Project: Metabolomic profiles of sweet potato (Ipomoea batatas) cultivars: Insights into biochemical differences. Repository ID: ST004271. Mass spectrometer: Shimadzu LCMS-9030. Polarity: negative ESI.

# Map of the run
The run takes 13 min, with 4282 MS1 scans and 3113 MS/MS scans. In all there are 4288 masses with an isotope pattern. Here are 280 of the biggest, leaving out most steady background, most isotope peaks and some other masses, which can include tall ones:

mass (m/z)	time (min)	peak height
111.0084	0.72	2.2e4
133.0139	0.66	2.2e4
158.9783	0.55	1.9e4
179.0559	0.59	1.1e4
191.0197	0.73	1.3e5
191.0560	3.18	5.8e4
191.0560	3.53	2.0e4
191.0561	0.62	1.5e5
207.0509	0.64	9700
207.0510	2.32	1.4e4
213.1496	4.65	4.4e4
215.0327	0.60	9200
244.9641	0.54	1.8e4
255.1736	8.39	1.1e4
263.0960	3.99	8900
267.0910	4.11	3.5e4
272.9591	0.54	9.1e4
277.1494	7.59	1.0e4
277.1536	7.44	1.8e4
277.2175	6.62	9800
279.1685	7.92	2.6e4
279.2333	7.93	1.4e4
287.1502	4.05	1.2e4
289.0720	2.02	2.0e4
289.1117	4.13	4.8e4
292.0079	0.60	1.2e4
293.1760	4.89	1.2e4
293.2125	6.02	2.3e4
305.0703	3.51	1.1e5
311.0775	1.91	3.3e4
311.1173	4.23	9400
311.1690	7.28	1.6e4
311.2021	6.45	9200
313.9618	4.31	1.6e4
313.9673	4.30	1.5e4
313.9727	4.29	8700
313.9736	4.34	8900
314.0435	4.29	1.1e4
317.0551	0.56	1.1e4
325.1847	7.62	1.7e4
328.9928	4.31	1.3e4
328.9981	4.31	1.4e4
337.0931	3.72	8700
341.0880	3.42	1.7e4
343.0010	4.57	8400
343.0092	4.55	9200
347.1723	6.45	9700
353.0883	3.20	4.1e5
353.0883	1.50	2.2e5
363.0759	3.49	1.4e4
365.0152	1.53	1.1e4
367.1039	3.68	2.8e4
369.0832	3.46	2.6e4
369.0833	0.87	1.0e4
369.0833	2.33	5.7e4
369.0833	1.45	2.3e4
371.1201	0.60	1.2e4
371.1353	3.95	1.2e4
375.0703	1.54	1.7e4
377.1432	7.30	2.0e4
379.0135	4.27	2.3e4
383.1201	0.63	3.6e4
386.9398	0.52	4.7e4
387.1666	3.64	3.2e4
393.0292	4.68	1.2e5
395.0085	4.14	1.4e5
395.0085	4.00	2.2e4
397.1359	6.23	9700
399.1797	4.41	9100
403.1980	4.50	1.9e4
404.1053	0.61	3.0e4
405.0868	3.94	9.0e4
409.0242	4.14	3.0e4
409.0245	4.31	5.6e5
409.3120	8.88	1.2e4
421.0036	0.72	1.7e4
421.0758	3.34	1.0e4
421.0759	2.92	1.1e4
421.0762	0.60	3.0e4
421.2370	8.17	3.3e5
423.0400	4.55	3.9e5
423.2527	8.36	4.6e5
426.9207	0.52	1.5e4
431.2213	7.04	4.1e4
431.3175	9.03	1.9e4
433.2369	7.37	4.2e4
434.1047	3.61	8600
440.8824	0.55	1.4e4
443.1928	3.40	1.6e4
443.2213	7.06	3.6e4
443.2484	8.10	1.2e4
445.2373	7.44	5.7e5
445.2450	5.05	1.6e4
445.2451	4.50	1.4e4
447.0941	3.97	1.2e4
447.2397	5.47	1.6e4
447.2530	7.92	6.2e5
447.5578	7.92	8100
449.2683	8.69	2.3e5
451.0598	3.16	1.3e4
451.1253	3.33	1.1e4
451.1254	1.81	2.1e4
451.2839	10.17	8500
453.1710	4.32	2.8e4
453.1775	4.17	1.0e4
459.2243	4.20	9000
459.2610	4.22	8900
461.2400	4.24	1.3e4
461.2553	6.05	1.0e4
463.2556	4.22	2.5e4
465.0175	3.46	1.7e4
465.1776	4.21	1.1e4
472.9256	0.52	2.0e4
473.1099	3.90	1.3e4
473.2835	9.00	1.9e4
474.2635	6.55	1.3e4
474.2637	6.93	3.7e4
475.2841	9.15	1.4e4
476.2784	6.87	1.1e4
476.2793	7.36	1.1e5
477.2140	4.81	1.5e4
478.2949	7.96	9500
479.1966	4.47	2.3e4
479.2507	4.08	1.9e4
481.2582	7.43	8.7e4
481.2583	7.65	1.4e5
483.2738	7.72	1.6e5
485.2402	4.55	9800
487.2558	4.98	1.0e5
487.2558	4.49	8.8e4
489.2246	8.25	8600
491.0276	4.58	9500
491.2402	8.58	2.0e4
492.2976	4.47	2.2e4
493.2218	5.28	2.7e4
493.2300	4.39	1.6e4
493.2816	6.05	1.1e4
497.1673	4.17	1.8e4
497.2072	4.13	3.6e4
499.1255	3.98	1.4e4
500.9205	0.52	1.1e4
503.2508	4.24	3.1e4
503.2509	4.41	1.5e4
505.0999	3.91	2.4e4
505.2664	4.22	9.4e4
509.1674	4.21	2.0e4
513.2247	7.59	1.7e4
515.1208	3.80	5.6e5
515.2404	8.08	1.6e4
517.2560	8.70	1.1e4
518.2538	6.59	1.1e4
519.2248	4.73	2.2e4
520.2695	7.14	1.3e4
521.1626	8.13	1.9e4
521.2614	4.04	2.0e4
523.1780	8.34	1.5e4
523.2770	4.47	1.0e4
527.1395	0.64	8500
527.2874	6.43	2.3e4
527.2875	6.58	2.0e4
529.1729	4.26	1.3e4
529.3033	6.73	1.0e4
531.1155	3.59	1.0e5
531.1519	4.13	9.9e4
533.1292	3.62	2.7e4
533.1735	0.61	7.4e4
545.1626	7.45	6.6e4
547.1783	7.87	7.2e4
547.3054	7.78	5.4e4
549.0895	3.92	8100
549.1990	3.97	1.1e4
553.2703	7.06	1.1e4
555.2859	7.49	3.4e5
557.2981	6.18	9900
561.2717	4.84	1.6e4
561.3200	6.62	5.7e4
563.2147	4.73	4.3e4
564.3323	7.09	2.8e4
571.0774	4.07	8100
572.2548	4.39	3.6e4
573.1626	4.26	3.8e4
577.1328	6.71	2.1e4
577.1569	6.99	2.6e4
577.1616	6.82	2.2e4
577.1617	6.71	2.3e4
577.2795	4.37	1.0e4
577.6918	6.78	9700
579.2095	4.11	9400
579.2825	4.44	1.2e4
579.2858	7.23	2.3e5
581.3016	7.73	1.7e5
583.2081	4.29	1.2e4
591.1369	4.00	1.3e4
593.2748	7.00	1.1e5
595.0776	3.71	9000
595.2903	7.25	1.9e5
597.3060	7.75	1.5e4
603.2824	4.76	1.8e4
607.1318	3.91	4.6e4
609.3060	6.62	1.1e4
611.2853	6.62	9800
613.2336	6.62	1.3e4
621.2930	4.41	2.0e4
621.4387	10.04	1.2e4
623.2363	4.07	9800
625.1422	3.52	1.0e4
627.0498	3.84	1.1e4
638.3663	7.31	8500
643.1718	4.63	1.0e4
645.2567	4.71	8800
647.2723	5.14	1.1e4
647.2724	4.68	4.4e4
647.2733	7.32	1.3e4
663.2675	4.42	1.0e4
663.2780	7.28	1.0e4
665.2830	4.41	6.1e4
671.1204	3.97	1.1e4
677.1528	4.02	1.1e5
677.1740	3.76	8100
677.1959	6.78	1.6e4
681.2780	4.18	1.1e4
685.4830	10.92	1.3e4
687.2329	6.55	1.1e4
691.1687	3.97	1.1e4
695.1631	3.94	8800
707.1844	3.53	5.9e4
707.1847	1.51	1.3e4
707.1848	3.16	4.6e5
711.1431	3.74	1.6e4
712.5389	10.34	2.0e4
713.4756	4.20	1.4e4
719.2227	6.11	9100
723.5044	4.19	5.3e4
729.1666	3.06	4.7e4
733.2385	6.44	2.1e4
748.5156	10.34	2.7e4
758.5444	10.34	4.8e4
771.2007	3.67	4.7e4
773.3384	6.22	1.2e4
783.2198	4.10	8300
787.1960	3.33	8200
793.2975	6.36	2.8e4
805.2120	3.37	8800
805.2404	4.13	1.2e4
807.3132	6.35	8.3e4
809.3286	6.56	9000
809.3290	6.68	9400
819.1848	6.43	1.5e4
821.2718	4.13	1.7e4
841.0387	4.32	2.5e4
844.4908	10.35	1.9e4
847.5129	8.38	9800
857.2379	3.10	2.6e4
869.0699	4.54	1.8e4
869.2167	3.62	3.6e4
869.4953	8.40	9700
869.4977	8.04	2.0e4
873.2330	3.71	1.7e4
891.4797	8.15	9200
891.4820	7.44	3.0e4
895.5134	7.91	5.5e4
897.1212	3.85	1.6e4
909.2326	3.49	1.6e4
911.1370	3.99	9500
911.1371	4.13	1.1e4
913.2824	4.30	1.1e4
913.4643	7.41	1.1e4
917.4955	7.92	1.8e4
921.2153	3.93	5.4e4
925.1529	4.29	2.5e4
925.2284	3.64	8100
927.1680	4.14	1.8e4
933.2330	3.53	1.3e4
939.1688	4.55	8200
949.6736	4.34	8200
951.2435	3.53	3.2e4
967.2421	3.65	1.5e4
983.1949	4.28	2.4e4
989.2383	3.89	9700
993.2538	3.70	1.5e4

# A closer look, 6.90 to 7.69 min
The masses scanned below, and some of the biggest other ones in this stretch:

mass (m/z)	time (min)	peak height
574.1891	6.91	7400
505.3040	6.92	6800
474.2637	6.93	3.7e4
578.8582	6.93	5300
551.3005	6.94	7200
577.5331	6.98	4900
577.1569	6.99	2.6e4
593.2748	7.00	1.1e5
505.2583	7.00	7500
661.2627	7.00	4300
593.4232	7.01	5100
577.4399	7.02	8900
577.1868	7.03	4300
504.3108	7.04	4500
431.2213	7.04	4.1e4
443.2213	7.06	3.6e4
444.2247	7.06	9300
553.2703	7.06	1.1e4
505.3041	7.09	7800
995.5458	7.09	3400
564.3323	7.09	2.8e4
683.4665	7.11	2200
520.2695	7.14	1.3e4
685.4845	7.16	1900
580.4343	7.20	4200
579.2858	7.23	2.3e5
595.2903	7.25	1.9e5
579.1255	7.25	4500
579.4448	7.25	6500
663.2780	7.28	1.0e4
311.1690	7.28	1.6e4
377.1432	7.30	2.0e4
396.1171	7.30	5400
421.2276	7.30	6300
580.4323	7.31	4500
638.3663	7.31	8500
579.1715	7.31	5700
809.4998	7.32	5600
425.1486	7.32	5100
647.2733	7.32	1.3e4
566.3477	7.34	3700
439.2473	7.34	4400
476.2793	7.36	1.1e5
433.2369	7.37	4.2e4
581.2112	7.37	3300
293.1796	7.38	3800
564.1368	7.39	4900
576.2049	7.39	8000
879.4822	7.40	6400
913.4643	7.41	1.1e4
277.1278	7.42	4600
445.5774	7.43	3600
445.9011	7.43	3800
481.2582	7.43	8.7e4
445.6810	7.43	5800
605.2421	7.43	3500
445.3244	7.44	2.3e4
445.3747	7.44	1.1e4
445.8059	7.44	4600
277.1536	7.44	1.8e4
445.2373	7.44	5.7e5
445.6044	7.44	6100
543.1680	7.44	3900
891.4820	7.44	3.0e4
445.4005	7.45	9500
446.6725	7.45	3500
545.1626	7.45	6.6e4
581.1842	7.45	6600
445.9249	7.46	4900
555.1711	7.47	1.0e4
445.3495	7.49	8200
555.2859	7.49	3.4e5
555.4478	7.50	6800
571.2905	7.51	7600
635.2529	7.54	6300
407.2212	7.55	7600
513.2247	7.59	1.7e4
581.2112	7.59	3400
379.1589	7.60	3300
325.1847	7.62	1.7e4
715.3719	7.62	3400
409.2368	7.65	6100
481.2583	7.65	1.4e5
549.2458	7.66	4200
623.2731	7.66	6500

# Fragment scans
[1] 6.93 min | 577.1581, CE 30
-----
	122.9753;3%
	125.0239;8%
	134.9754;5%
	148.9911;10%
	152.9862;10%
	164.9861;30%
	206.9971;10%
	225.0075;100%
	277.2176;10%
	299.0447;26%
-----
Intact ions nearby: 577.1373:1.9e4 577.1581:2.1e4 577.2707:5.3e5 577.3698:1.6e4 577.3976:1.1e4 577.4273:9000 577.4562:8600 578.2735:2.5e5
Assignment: Tentative formulas, best first: C24H33O14S-, score 0.53. If right, neutral C24H34O14S, [M-H]-. If C24H33O14S-: peaks explained: 299.0447 C9H15O9S-, 277.2176 C18H29O2-, 225.0075 C6H9O7S-, 206.9971 C6H7O6S-, 164.9861 C4H5O5S-, 152.9862 C3H5O5S-, 148.9911 C4H5O4S-, 134.9754 C3H3O4S-, 125.0239 C6H5O3-. The spectrum may be mixed.

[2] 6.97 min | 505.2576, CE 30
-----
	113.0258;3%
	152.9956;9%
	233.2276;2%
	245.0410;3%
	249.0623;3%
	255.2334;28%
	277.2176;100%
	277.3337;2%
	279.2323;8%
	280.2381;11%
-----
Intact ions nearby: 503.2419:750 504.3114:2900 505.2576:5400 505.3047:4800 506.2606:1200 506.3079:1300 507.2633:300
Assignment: lysophosphatidylglycerol; LPG 18:3; C24H43O9P; [M-H]-.
Assigned peaks:
- m/z 152.9956 C3H6O5P-
- m/z 255.2334 C16H31O2-
- m/z 277.2176 C18H29O2-
- m/z 279.2323 C18H31O2-

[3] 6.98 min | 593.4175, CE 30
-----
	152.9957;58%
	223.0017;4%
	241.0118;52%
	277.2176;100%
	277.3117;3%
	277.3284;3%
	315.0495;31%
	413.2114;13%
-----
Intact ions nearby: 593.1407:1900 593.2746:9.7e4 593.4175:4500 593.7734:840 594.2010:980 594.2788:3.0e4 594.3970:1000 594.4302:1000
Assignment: Tentative formulas, best first: C31H62O8P-, score 0.51. If right, neutral C31H63O8P, [M-H]-. If C31H62O8P-: assigned product ions: 277.2176 C18H29O2-, 241.0118 C6H10O8P-, 223.0017 C6H8O7P-, 152.9957 C3H6O5P-. The spectrum may be mixed.

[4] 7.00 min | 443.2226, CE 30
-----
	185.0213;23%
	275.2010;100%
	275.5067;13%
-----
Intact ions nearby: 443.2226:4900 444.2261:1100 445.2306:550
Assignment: C22H36O7P-; most likely C22H37O7P as [M-H]-. No structure assigned. Estimated probability 0.78. Likely class: Glycerophospholipids. This scan alone may not settle the call.
Chance of each structure for C22H37O7P [M-H]-:
- CCC=CCC=CCC=CCC=CCCCCC(=O)OCC(O)COP(=O)(O)OC (in silico) 10%
- CCC=CCC=CCC=CCC=CCCCCC(=O)OC(CO)COP(=O)(O)OC (in silico) 5%
- something else 85%
Assigned peaks:
- m/z 185.0213 C4H10O6P-
- m/z 275.2010 C18H27O2-

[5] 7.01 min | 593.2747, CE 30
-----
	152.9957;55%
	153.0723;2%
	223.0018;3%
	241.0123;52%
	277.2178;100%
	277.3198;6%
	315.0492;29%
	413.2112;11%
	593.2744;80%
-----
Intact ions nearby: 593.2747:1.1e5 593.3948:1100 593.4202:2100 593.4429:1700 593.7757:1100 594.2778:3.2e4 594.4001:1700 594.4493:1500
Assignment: LPI 18:3, C27H47O12P, [M-H]-; lysophosphatidylinositol by its class-specific fragments.
Assigned peaks:
- m/z 152.9957 C3H6O5P-
- m/z 241.0123 C6H10O8P-
- m/z 277.2178 C18H29O2-
- m/z 413.2112 C21H34O6P-
- m/z 593.2744 C27H46O12P- precursor

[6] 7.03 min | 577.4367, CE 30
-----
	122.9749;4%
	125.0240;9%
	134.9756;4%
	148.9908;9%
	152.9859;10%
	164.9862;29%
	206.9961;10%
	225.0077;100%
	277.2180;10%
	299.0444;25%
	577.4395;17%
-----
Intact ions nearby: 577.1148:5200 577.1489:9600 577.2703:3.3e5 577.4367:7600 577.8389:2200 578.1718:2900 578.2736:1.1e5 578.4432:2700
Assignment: Tentative formulas, best first: C30H62N2O6P-, score 0.18. The spectrum may be mixed.

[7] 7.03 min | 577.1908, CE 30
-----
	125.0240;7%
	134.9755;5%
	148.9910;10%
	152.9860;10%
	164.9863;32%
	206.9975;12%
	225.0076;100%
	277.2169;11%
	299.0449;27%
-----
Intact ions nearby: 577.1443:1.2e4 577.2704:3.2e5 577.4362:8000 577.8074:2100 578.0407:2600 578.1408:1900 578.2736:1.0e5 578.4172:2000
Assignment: Tentative formulas, best first: C24H37N2O10S2-, score 0.34. The spectrum may be mixed.

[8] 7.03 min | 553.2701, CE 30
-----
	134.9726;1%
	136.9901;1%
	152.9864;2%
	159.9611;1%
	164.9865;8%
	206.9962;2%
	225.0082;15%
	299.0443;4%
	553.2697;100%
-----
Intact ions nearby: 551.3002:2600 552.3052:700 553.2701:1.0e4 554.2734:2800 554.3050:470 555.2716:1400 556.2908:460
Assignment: C25H45O11S-; most likely C25H46O11S as [M-H]-. No structure assigned. Estimated probability 0.97. Likely class: Glycerolipids.
Assigned peaks:
- m/z 152.9864 C3H5O5S-
- m/z 164.9865 C4H5O5S-
- m/z 206.9962 C6H7O6S-
- m/z 225.0082 C6H9O7S-
- m/z 299.0443 C9H15O9S-
- m/z 553.2697 C25H45O11S- precursor

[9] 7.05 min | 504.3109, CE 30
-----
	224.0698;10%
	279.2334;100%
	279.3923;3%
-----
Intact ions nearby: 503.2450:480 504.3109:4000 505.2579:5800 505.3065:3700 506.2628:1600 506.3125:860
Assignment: Tentative composition C25H47NO7P-. Estimated probability 0.76.
Assigned peaks:
- m/z 224.0698 C7H15NO5P-
- m/z 279.2334 C18H31O2-

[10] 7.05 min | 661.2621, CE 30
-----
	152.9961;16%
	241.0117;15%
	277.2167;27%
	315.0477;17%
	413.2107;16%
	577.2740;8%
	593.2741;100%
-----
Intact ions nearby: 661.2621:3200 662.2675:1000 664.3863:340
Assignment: Comes out with scan 5, and the two masses fit one molecule, C27H47O12P, as [M-H]- there and [M-H+HCOONa]- here. Probably LPI 18:3, C27H47O12P, as [M-H+HCOONa]-. This ion alone may not settle the call. Estimated probability 0.87.
Assigned peaks:
- m/z 277.2167 C18H29O2-
- m/z 577.2740 C25H47NaO11P- (C3O3 lost)
- m/z 593.2741 C27H46O12P- (CHNaO2 lost)

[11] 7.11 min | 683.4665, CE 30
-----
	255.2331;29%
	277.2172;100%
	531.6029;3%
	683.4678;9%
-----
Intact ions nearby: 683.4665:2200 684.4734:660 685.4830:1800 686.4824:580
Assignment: C38H68O8P-; most likely C38H69O8P as [M-H]-. No structure assigned. Estimated probability 0.98. Likely class: Glycerophospholipids.
Chance of each structure for C38H69O8P [M-H]-:
- CCC=CCC=CCC=CCCCCCCCC(=O)OC(COC(=O)CCCCCCCCCCCCCCC)COP(=O)(O)OC 28%
- CCC=CCC=CCC=CCCCCCCCC(=O)OCC(COP(=O)(O)OC)OC(=O)CCCCCCCCCCCCCCC (in silico) 4%
- something else 68%
Assigned peaks:
- m/z 255.2331 C16H31O2-
- m/z 277.2172 C18H29O2-
- m/z 683.4678 C38H68O8P- precursor

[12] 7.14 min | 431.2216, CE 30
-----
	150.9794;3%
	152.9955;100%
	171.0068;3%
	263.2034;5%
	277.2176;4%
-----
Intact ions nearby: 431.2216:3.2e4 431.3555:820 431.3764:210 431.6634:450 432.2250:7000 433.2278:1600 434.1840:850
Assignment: C21H36O7P-; most likely C21H37O7P as [M-H]-. No structure assigned. Estimated probability 0.99. Likely class: Glycerophospholipids.
Assigned peaks:
- m/z 152.9955 C3H6O5P-

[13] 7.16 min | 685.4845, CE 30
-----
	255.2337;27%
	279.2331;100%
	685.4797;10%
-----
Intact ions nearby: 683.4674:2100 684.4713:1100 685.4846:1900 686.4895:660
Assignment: C38H70O8P-; most likely C38H71O8P as [M-H]-. No structure assigned. Estimated probability 0.98. Likely class: Glycerophospholipids.
Assigned peaks:
- m/z 255.2337 C16H31O2-
- m/z 279.2331 C18H31O2-
- m/z 685.4797 C38H70O8P- precursor

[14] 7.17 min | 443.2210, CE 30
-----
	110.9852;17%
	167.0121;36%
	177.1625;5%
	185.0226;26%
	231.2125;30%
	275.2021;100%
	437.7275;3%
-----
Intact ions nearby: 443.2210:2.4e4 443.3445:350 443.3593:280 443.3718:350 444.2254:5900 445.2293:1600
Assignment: Composition C22H36O7P-; not identified further. Estimated probability 0.97. Likely class: Glycerophospholipids.
Assigned peaks:
- m/z 110.9852 CH4O4P-
- m/z 167.0121 C4H8O5P-
- m/z 185.0226 C4H10O6P-
- m/z 231.2125 C17H27-
- m/z 275.2021 C18H27O2-

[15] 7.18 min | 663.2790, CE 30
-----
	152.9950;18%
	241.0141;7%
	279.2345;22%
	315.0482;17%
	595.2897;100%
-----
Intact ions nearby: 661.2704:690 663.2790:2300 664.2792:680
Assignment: Probably LPI 18:2, C27H49O12P, as [M-H+HCOONa]-. This ion alone may not settle the call. Estimated probability 0.81.
Assigned peaks:
- m/z 595.2897 C27H48O12P- (CHNaO2 lost)

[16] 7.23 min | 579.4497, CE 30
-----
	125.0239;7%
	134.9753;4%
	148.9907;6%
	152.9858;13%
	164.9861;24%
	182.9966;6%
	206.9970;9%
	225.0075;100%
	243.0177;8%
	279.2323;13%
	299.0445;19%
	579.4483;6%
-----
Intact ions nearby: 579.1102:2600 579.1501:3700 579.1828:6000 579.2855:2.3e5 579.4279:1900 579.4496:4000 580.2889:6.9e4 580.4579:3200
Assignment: Not annotated. The spectrum may be mixed.

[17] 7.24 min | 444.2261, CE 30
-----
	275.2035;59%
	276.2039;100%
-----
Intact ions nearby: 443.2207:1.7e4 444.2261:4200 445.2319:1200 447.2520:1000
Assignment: Tentative composition C22H36O7P-. What was isolated is the M+1 isotope of that ion.

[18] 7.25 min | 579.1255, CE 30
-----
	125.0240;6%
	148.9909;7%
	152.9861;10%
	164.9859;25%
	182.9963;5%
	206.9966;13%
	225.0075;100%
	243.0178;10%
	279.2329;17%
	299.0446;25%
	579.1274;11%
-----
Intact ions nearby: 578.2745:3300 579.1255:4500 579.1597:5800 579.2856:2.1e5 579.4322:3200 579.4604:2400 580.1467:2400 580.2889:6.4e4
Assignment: Tentative formulas, best first: C19H31O18S-, score 0.09. The spectrum may be mixed.

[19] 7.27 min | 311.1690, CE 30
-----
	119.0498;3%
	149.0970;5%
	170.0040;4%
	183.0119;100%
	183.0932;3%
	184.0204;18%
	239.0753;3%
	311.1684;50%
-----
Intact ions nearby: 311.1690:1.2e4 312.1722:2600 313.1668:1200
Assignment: C17H27O3S-; most likely C17H28O3S as [M-H]-. No structure assigned. Estimated probability 0.99.
Chance of each structure for C17H28O3S [M-H]-:
- 4-undecan-3-ylbenzenesulfonic acid, CCCCCCCCC(CC)c1ccc(S(=O)(=O)O)cc1 13%
- 4-undecan-6-ylbenzenesulfonic acid, CCCCCC(CCCCC)c1ccc(S(=O)(=O)O)cc1 11%
- C11-LAS, CCCCCCC(CCCC)c1ccc(S(=O)(=O)O)cc1 7%
- 4-undecan-2-ylbenzenesulfonic acid, CCCCCCCCCC(C)c1ccc(S(=O)(=O)O)cc1 7%
- something else 62%
Assigned peaks:
- m/z 149.0970 C10H13O-
- m/z 183.0119 C8H7O3S-
- m/z 184.0204 C8H8O3S-•
- m/z 311.1684 C17H27O3S- precursor

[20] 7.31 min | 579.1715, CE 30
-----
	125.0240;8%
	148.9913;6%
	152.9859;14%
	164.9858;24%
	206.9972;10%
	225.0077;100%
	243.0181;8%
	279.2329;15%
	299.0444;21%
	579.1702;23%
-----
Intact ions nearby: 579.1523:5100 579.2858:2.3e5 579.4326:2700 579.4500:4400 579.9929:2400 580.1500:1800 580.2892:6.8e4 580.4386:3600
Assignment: Tentative formulas, best first: C31H31O9S-, score 0.12. The spectrum may be mixed.

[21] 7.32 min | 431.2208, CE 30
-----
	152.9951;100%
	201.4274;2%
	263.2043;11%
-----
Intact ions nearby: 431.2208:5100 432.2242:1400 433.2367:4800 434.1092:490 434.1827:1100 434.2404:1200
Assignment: Probably LPA 18:3, C21H37O7P, as [M-H]-. Estimated probability 0.72.
Assigned peaks:
- m/z 152.9951 C3H6O5P-

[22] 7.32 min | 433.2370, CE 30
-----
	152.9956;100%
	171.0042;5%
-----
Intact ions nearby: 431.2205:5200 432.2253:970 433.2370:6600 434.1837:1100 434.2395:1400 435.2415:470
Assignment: Probably LPA 18:2, C21H39O7P, as [M-H]-. Estimated probability 0.72.
Assigned peaks:
- m/z 152.9956 C3H6O5P-

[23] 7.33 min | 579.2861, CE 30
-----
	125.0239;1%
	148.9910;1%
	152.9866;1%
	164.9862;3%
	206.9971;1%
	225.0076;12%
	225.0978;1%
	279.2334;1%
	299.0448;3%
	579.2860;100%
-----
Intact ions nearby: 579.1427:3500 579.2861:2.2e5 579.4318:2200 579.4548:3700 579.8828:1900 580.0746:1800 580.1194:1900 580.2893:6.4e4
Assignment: Probably SQMG 18:2, C27H48O11S, as [M-H]-. Estimated probability 0.73.
Assigned peaks:
- m/z 125.0239 C6H5O3-
- m/z 148.9910 C4H5O4S-
- m/z 152.9866 C3H5O5S-
- m/z 164.9862 C4H5O5S-
- m/z 206.9971 C6H7O6S-
- m/z 225.0076 C6H9O7S-
- m/z 225.0978 C8H17O7-
- m/z 279.2334 C18H31O2-
- m/z 299.0448 C9H15O9S-
- m/z 579.2860 C27H47O11S- precursor

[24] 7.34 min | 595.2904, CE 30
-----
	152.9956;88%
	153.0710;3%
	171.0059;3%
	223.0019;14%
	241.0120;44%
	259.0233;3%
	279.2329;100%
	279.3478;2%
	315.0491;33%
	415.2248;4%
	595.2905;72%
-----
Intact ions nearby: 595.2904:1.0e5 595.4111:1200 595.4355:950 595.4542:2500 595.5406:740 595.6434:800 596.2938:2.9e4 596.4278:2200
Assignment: Elutes with scan 15, and the two masses fit one molecule, C27H49O12P, as [M-H+HCOONa]- there and [M-H]- here. Fragments are those of a lysophosphatidylinositol. Mass fits LPI 18:2, C27H49O12P, as [M-H]-.
Assigned peaks:
- m/z 152.9956 C3H6O5P-
- m/z 223.0019 C6H8O7P-
- m/z 241.0120 C6H10O8P-
- m/z 279.2329 C18H31O2-
- m/z 415.2248 C21H36O6P-
- m/z 595.2905 C27H48O12P- precursor

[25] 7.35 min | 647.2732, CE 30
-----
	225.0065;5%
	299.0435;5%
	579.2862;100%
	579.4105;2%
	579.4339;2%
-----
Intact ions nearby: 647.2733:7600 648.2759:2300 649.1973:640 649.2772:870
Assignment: A weak lead: SQMG 18:2, C27H48O11S, [M-H+HCOONa]-. This ion alone may not settle the call. Estimated probability 0.68.
Assigned peaks:
- m/z 225.0065 C6H9O7S-
- m/z 299.0435 C9H15O9S-
- m/z 579.2862 C27H47O11S- (CHNaO2 lost)

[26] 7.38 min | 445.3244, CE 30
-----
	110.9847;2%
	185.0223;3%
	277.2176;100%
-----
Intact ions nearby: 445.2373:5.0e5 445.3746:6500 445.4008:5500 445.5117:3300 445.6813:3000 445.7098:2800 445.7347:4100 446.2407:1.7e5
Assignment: Tentative formulas, best first: C28H46O2P-, score 0.16. The spectrum may be mixed.

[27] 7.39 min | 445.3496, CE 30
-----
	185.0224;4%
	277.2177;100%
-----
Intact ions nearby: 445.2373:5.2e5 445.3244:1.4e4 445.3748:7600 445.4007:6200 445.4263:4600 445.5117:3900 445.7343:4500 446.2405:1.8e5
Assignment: Likely multiply charged ion. This ion alone may not settle the call. Estimated probability 0.90. The spectrum may be mixed.

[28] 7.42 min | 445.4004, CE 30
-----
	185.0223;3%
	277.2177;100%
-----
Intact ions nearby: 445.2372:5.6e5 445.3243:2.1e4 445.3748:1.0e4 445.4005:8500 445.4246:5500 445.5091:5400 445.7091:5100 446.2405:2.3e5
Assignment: Likely multiply charged ion. This ion alone may not settle the call. Estimated probability 0.90. The spectrum may be mixed.

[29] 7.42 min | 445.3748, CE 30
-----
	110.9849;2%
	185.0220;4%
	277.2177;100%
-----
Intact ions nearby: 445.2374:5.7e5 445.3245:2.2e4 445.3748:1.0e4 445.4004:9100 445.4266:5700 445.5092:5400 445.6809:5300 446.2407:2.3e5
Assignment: Likely multiply charged ion. This ion alone may not settle the call. Estimated probability 0.90. The spectrum may be mixed.

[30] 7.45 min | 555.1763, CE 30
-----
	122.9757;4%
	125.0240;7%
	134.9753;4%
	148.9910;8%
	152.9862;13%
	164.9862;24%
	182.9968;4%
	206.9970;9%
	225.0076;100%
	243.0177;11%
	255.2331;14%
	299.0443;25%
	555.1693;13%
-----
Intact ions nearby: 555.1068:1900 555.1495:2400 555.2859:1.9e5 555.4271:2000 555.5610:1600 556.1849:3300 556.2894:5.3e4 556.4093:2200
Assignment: Not annotated. The spectrum may be mixed.

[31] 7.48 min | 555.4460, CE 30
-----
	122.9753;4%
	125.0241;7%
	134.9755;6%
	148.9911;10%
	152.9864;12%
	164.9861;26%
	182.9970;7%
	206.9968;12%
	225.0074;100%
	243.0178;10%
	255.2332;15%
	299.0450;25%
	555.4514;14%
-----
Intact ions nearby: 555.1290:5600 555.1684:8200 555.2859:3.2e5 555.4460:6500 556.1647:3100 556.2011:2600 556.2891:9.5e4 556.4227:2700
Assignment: Tentative formulas, best first: C27H64N4O3PS-, score 0.46. The spectrum may be mixed.

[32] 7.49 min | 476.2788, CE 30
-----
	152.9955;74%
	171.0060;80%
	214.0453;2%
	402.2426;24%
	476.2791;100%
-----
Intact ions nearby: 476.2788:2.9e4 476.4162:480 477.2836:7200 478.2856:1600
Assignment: Composition C23H43NO7P-; not identified further. Estimated probability 0.99. Likely class: Glycerophospholipids.
Assigned peaks:
- m/z 152.9955 C3H6O5P-
- m/z 171.0060 C3H8O6P-
- m/z 402.2426 C20H37NO5P- (C3H6O2 lost)
- m/z 476.2791 C23H43NO7P- precursor

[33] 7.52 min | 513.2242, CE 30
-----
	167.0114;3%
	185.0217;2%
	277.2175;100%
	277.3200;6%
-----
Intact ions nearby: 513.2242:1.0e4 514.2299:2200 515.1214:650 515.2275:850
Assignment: C23H39NaO9P-; most likely C22H39O7P as [M-H+HCOONa]-. No structure assigned. This ion alone may not settle the call. Estimated probability 0.91.
Assigned peaks:
- m/z 277.2175 C18H29O2-

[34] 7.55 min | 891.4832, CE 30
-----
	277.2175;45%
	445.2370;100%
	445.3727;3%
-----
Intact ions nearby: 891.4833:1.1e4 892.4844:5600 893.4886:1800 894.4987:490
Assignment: Composition C44H77O14P2-; not identified further. Estimated probability 0.96. Likely class: Glycerophospholipids. This ion alone may not settle the call.
Assigned peaks:
- m/z 277.2175 C18H29O2-

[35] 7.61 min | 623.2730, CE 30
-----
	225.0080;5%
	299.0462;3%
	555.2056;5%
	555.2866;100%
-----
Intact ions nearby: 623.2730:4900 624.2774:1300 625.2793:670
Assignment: Composition C26H48NaO13S-; not identified further. This ion alone may not settle the call.

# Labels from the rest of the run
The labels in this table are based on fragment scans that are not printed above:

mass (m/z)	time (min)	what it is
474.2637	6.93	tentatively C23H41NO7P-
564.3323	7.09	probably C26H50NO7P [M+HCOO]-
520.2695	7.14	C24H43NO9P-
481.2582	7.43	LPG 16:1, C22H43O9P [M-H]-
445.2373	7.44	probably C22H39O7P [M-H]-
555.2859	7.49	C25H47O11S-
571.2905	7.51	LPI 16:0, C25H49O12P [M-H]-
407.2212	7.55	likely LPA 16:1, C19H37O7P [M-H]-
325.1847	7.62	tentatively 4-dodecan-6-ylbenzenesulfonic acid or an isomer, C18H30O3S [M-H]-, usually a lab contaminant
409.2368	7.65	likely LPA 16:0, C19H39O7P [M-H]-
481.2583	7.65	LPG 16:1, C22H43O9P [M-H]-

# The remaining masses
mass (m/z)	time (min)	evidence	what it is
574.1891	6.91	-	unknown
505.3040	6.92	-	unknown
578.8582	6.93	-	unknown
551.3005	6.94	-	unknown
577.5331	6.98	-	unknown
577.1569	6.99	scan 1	unknown
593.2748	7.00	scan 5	LPI 18:3, C27H47O12P [M-H]-
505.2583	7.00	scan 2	LPG 18:3, C24H43O9P [M-H]-
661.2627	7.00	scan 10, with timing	probably [M-H+HCOONa]- of the molecule that gives 593.2748 (LPI 18:3)
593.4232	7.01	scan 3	unknown
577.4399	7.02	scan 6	unknown
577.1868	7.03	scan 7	unknown
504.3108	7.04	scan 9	tentatively C25H47NO7P-
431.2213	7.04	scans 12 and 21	likely LPA 18:3, C21H37O7P [M-H]-
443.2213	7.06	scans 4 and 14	probably C22H37O7P [M-H]-
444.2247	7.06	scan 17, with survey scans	probably an isotope peak of 443.2213
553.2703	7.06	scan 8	probably C25H46O11S [M-H]-
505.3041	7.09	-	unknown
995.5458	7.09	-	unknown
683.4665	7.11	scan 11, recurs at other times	probably C38H69O8P [M-H]- (perhaps background, or a peak's tail)
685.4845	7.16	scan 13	probably C38H71O8P [M-H]-
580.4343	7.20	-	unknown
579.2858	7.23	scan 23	likely SQMG 18:2, C27H48O11S [M-H]-
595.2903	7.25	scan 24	LPI 18:2, C27H49O12P [M-H]-
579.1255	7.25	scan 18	unknown
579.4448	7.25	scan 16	unknown
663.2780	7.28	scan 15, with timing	probably [M-H+HCOONa]- of the molecule that gives 595.2903 (LPI 18:2)
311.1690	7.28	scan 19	probably C17H28O3S [M-H]-
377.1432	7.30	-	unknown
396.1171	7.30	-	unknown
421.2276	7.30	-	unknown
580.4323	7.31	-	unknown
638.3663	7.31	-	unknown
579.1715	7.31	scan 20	unknown
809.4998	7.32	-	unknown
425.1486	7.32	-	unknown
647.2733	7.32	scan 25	tentatively SQMG 18:2, C27H48O11S [M-H+HCOONa]-
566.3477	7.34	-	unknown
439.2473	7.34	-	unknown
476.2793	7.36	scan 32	C23H43NO7P-
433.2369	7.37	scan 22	likely LPA 18:2, C21H39O7P [M-H]-
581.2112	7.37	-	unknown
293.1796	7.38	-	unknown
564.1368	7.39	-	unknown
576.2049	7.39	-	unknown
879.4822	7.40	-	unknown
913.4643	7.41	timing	probably [2M+Na-2H]- of the molecule that gives 445.2373 (C22H39O7P)
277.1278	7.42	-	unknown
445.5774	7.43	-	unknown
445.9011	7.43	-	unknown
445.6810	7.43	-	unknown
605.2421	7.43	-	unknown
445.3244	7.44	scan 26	unknown
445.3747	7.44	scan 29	probably a multiply charged ion
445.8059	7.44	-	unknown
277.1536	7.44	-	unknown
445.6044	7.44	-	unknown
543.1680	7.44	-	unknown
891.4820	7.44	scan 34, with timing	probably [2M-H]- of the molecule that gives 445.2373 (C22H39O7P)
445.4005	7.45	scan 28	probably a multiply charged ion
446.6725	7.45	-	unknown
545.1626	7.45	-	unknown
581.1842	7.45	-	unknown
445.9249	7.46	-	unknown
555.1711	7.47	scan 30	unknown
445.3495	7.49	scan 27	probably a multiply charged ion
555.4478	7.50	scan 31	unknown
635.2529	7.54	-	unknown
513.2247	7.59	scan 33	probably C22H39O7P [M-H+HCOONa]-
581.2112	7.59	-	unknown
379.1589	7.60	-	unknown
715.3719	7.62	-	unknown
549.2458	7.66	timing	probably [M-H+HCOONa]- of the molecule that gives 481.2583 (LPG 16:1)
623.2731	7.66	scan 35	probably C26H48NaO13S-

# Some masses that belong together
- At 7.00 min, 2 masses probably come from one molecule, LPI 18:3 (C27H47O12P): 593.2748 [M-H]- and 661.2627 [M-H+HCOONa]-.
- At 7.25 min, 2 masses probably come from one molecule, LPI 18:2 (C27H49O12P): 595.2903 [M-H]- and 663.2780 [M-H+HCOONa]-.
- At 7.44 min, 3 masses probably come from one molecule, C22H39O7P: 445.2373 [M-H]-, 891.4820 [2M-H]- and 913.4643 [2M+Na-2H]-.
- At 7.65 min, 2 masses probably come from one molecule, LPG 16:1 (C22H43O9P): 481.2583 [M-H]- and 549.2458 [M-H+HCOONa]-.